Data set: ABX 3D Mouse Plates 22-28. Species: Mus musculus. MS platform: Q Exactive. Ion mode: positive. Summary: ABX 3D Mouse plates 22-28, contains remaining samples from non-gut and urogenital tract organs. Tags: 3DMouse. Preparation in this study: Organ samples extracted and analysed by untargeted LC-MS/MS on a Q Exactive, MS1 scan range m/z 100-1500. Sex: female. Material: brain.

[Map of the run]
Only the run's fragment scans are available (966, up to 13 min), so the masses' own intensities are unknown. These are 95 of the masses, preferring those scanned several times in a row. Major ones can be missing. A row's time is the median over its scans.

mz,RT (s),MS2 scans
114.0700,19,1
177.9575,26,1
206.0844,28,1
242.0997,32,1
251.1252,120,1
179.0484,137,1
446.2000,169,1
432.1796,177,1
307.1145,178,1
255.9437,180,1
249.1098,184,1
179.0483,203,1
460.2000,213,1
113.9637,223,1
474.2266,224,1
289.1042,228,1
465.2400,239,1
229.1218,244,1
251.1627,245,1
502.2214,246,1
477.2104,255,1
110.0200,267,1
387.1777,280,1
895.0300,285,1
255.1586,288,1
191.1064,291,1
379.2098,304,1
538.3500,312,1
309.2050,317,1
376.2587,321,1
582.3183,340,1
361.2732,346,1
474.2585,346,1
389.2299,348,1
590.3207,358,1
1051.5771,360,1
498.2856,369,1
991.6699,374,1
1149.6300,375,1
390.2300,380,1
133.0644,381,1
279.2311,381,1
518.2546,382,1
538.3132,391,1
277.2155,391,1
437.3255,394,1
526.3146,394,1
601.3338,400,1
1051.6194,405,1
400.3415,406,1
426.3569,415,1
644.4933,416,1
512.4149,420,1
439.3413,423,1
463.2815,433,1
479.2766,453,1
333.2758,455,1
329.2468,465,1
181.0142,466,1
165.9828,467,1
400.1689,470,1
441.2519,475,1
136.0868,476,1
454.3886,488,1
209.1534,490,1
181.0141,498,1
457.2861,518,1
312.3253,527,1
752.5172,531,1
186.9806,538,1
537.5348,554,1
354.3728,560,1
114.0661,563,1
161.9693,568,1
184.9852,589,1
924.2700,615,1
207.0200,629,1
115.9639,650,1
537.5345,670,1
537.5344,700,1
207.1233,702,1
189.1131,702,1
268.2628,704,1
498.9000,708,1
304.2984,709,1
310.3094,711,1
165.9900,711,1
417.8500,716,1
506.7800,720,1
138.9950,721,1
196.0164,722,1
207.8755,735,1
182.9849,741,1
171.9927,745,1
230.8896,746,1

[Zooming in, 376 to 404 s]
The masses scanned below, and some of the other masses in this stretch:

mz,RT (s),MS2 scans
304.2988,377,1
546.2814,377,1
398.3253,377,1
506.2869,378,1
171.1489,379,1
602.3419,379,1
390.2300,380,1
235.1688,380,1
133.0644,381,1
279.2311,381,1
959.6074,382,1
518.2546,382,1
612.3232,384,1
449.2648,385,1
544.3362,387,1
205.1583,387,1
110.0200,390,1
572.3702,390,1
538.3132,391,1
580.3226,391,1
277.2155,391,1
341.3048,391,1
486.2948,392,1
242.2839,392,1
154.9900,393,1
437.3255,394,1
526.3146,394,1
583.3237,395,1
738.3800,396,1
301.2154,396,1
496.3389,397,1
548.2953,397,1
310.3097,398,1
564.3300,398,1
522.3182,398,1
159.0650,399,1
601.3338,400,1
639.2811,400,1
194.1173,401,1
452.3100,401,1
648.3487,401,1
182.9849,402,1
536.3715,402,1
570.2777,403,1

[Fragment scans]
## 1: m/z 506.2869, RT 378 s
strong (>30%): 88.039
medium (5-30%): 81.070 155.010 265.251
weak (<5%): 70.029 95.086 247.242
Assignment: Best ion formula, uncertain: C24H45NO8P+. Another ion of the same compound would help confirm this. Estimated probability 0.88.
Assigned peaks:
81.070 = C6H9+
88.039 = C3H6NO2+
95.086 = C7H11+
155.010 = C3H8O5P+
265.251 = C18H33O+

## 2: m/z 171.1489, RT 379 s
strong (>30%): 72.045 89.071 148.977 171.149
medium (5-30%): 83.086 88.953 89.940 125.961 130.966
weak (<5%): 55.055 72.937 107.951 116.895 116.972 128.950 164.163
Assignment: Tentatively 3-Cyclohexyl-1,1-dimethylurea, CN(C)C(=O)NC1CCCCC1 (C9H18N2O, [M+H]+). Estimated probability 0.58.
Assigned peaks:
72.045 = C3H6NO+ (loss of C6H13N)
83.086 = C6H11+ (loss of C3H8N2O)
89.071 = C3H9N2O+ (loss of C6H10)
171.149 = C9H19N2O+ (precursor)
Chance of each structure for C9H18N2O [M+H]+:
3-Cyclohexyl-1,1-dimethylurea, CN(C)C(=O)NC1CCCCC1 (0.58)
not listed (0.42)

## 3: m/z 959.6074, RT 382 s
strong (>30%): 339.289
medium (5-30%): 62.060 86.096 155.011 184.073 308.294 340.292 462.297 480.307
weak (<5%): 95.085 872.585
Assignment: Composition C46H93N2O14P2+; not identified further. Estimated probability 0.94. Class: Glycerophospholipids.
Assigned peaks:
62.060 = C2H8NO+
86.096 = C5H12N+
155.011 = C3H8O5P+
184.073 = C5H15NO4P+
308.294 = C20H38NO+
339.289 = C21H39O3+
462.297 = C23H45NO6P+
480.307 = C23H47NO7P+

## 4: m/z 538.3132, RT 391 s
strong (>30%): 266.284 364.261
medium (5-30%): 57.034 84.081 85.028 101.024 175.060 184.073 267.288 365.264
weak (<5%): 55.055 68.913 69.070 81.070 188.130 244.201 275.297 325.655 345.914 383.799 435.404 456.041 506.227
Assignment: Tentatively the lipid PE O-20:2;O2 (C25H48NO9P, [M+H]+). Estimated probability 0.74.
Assigned peaks:
55.055 = C4H7+
57.034 = C3H5O+
81.070 = C6H9+
84.081 = C5H10N+
85.028 = C4H5O2+
101.024 = C4H5O3+
175.060 = C7H11O5+
184.073 = C5H15NO4P+
266.284 = C18H36N+
364.261 = C18H39NO4P+

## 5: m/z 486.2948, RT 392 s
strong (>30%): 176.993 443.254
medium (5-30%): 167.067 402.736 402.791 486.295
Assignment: Tentatively the lipid LPE O-18:2 (C23H46NO6P, [M+Na]+). Estimated probability 0.53.
Assigned peaks:
167.067 = C7H12NaO3+
176.993 = C3H7NaO5P+
443.254 = C21H41NaO6P+ (loss of C2H5N)
486.295 = C23H46NNaO6P+ (precursor)

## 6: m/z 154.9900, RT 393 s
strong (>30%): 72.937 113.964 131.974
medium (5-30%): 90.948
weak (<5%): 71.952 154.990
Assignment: Likely inorganic or metal-containing ion. Estimated probability 0.80.

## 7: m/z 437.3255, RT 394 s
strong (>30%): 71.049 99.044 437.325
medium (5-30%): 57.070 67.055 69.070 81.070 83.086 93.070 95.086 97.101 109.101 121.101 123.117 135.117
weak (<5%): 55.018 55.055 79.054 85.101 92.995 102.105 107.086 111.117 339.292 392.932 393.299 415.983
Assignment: Best ion formula, uncertain: C26H45O5+. Estimated probability 0.88.
Assigned peaks:
55.055 = C4H7+
57.070 = C4H9+
67.055 = C5H7+
69.070 = C5H9+
71.049 = C4H7O+
81.070 = C6H9+
83.086 = C6H11+
93.070 = C7H9+
95.086 = C7H11+
97.101 = C7H13+
99.044 = C5H7O2+
107.086 = C8H11+
109.101 = C8H13+
121.101 = C9H13+
123.117 = C9H15+
135.117 = C10H15+
393.299 = C24H41O4+ (loss of C2H4O)
437.325 = C26H45O5+ (precursor)

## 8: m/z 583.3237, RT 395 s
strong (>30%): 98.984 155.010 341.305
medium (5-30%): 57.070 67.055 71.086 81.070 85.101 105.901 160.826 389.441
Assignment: Probably LPI 18:0, C27H53O12P, as [M+H-H2O]+. Estimated probability 0.81.
Assigned peaks:
57.070 = C4H9+
67.055 = C5H7+
71.086 = C5H11+
81.070 = C6H9+
85.101 = C6H13+
98.984 = H4O4P+
155.010 = C3H8O5P+
341.305 = C21H41O3+

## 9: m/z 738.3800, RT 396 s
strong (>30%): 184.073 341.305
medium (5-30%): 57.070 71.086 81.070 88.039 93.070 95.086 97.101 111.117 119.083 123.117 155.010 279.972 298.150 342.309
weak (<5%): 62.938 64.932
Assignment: Candidate ion formulas, none certain: C39H57NNaO11+, score 0.20. Small ions: 123.117 C9H15+, 111.117 C8H15+, 97.101 C7H13+, 95.086 C7H11+, 93.070 C7H9+, 88.039 C3H6NO2+, 81.070 C6H9+, 71.086 C5H11+, 57.070 C4H9+.

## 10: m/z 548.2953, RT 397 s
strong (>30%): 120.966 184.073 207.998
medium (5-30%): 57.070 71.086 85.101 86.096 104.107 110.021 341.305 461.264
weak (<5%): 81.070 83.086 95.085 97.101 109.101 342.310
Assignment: Probably LPS 18:0, C24H48NO9P, as [M+Na]+. Estimated probability 0.78.
Assigned peaks:
57.070 = C4H9+
71.086 = C5H11+
81.070 = C6H9+
85.101 = C6H13+
86.096 = C5H12N+
95.085 = C7H11+
104.107 = C5H14NO+
110.021 = C3H5NNaO2+
207.998 = C3H8NNaO6P+
341.305 = C21H41O3+
461.264 = C21H43NaO7P+ (loss of C3H5NO2)

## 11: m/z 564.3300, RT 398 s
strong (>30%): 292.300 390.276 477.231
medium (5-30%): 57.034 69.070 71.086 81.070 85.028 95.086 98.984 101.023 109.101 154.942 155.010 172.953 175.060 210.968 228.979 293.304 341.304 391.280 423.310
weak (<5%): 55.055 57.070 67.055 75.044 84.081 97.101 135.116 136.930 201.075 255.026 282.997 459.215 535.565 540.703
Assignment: Best ion formula, uncertain: C27H51NO9P+. This scan alone may not settle the call. Estimated probability 0.73.
Assigned peaks:
57.034 = C3H5O+
57.070 = C4H9+
67.055 = C5H7+
69.070 = C5H9+
71.086 = C5H11+
75.044 = C3H7O2+
81.070 = C6H9+
85.028 = C4H5O2+
95.086 = C7H11+
97.101 = C7H13+
98.984 = H4O4P+
101.023 = C4H5O3+
109.101 = C8H13+
155.010 = C3H8O5P+
175.060 = C7H11O5+
292.300 = C20H38N+
341.304 = C21H41O3+
390.276 = C20H41NO4P+
423.310 = C25H43O5+

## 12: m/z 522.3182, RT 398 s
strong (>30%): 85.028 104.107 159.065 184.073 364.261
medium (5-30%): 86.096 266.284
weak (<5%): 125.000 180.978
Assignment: Tentatively the lipid PE O-20:2;O (C25H48NO8P, [M+H]+). Estimated probability 0.91.
Assigned peaks:
85.028 = C4H5O2+
86.096 = C5H12N+
104.107 = C5H14NO+
125.000 = C2H6O4P+
159.065 = C7H11O4+
184.073 = C5H15NO4P+
266.284 = C18H36N+
364.261 = C18H39NO4P+

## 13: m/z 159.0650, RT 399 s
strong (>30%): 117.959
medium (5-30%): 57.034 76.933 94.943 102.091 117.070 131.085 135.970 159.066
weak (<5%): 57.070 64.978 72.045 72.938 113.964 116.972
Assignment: Best ion formula, uncertain: C7H11O4+. This scan alone may not settle the call. Some main peaks are unassigned, so the spectrum may be mixed.

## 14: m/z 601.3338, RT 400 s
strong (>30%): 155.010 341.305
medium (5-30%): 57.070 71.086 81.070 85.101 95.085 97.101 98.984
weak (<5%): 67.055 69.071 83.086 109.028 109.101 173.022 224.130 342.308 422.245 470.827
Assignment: Comes out with scan 8, and the two masses fit one molecule, C27H53O12P, as [M+H-H2O]+ there and [M+H]+ here. Probably LPI 18:0, C27H53O12P, as [M+H]+. Estimated probability 0.72.
Assigned peaks:
57.070 = C4H9+
71.086 = C5H11+
81.070 = C6H9+
85.101 = C6H13+
95.085 = C7H11+
97.101 = C7H13+
98.984 = H4O4P+
155.010 = C3H8O5P+
341.305 = C21H41O3+

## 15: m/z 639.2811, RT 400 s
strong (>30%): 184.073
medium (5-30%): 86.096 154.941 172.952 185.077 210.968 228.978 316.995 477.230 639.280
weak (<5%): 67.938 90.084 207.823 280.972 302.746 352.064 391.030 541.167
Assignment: Neutral losses: C6H10O5 to 477.230. Small ions: 86.096 C5H12N+.

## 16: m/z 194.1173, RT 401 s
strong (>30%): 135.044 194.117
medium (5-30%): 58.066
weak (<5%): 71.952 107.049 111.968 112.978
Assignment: Tentatively (4-carboxyphenyl)methyl-trimethylazanium, C[N+](C)(C)Cc1ccc(C(=O)O)cc1 (C11H16NO2, [M]+). Estimated probability 0.58.
Assigned peaks:
58.066 = C3H8N+
107.049 = C7H7O+ (loss of C4H9NO)
135.044 = C8H7O2+ (loss of C3H9N)
194.117 = C11H16NO2+ (precursor)
Chance of each structure for C11H16NO2 [M]+:
(4-carboxyphenyl)methyl-trimethylazanium, C[N+](C)(C)Cc1ccc(C(=O)O)cc1 (0.58)
(3-carboxyphenyl)methyl-trimethylazanium, C[N+](C)(C)Cc1cccc(C(=O)O)c1 (0.06)
not listed (0.36)

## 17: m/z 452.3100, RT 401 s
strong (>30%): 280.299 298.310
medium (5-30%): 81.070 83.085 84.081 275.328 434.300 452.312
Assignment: Candidate ion formulas, none certain: C24H42N3O5+, score 0.79. Top candidate: [M+H]+ of C24H41N3O5. Assuming C24H42N3O5+: fragment formulas: 434.300 C24H40N3O4+, 280.299 C19H38N+, 84.081 C5H10N+, 83.085 C6H11+, 81.070 C6H9+. Neutral losses: H2O to 434.300.

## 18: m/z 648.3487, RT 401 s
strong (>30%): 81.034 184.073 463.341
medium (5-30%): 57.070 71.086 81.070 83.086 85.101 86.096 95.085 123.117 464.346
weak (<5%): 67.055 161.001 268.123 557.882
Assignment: Best ion formula, uncertain: C31H55NO11P+. Estimated probability 0.54.
Assigned peaks:
57.070 = C4H9+
67.055 = C5H7+
71.086 = C5H11+
81.034 = C5H5O+
81.070 = C6H9+
83.086 = C6H11+
85.101 = C6H13+
86.096 = C5H12N+
95.085 = C7H11+
123.117 = C9H15+
184.073 = C5H15NO4P+
463.341 = C28H47O5+

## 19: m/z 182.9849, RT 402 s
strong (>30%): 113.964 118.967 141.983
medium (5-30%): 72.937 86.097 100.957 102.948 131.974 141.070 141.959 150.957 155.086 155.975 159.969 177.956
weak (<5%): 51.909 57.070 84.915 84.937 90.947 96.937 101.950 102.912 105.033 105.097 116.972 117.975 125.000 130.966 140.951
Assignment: Likely inorganic or metal-containing ion. Estimated probability 0.80.

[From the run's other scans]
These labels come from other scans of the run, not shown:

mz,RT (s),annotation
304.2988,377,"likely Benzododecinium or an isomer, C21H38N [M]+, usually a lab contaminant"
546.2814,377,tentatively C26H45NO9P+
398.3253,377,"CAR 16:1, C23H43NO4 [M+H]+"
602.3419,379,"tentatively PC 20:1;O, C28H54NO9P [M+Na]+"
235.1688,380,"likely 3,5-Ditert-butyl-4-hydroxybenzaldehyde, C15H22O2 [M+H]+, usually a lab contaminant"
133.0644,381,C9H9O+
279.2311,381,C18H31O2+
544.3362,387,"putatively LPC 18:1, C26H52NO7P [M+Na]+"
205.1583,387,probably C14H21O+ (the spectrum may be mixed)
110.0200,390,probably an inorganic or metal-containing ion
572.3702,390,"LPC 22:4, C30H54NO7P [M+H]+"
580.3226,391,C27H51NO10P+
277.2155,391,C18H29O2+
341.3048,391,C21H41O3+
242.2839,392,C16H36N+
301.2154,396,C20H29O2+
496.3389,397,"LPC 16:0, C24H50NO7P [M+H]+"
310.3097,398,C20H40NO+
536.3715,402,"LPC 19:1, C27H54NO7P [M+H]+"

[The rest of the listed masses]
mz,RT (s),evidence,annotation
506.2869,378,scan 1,tentatively C24H45NO8P+
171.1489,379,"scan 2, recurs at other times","tentatively 3-Cyclohexyl-1,1-dimethylurea, C9H18N2O [M+H]+ (perhaps background, or a peak's tail)"
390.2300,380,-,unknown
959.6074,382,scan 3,C46H93N2O14P2+
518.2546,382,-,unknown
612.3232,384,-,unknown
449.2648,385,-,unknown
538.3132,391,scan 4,"tentatively PE O-20:2;O2, C25H48NO9P [M+H]+"
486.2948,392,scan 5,"tentatively LPE O-18:2, C23H46NO6P [M+Na]+"
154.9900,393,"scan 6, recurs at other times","probably an inorganic or metal-containing ion (perhaps background, or a peak's tail)"
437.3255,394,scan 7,tentatively C26H45O5+
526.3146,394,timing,probably [M+H]+ of the molecule that gives 548.2953 (likely LPS 18:0)
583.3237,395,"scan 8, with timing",probably [M+H-H2O]+ of the molecule that gives 601.3338 (likely LPI 18:0)
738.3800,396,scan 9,unknown
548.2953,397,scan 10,"likely LPS 18:0, C24H48NO9P [M+Na]+"
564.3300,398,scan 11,tentatively C27H51NO9P+
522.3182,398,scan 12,"tentatively PE O-20:2;O, C25H48NO8P [M+H]+"
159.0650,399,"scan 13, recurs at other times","tentatively C7H11O4+ (the spectrum may be mixed) (perhaps background, or a peak's tail)"
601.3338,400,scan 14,"likely LPI 18:0, C27H53O12P [M+H]+"
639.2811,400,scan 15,unknown
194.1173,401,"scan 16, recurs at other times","tentatively (4-carboxyphenyl)methyl-trimethylazanium, C11H16NO2 [M]+, usually a lab contaminant (perhaps background, or a peak's tail)"
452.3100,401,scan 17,unknown
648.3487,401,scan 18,tentatively C31H55NO11P+
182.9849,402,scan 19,probably an inorganic or metal-containing ion
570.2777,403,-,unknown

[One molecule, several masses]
- At 397 s, 2 masses probably come from one molecule, likely LPS 18:0 (C24H48NO9P): 548.2953 [M+Na]+ and 526.3146 [M+H]+.
- At 400 s, 2 masses probably come from one molecule, likely LPI 18:0 (C27H53O12P): 601.3338 [M+H]+ and 583.3237 [M+H-H2O]+.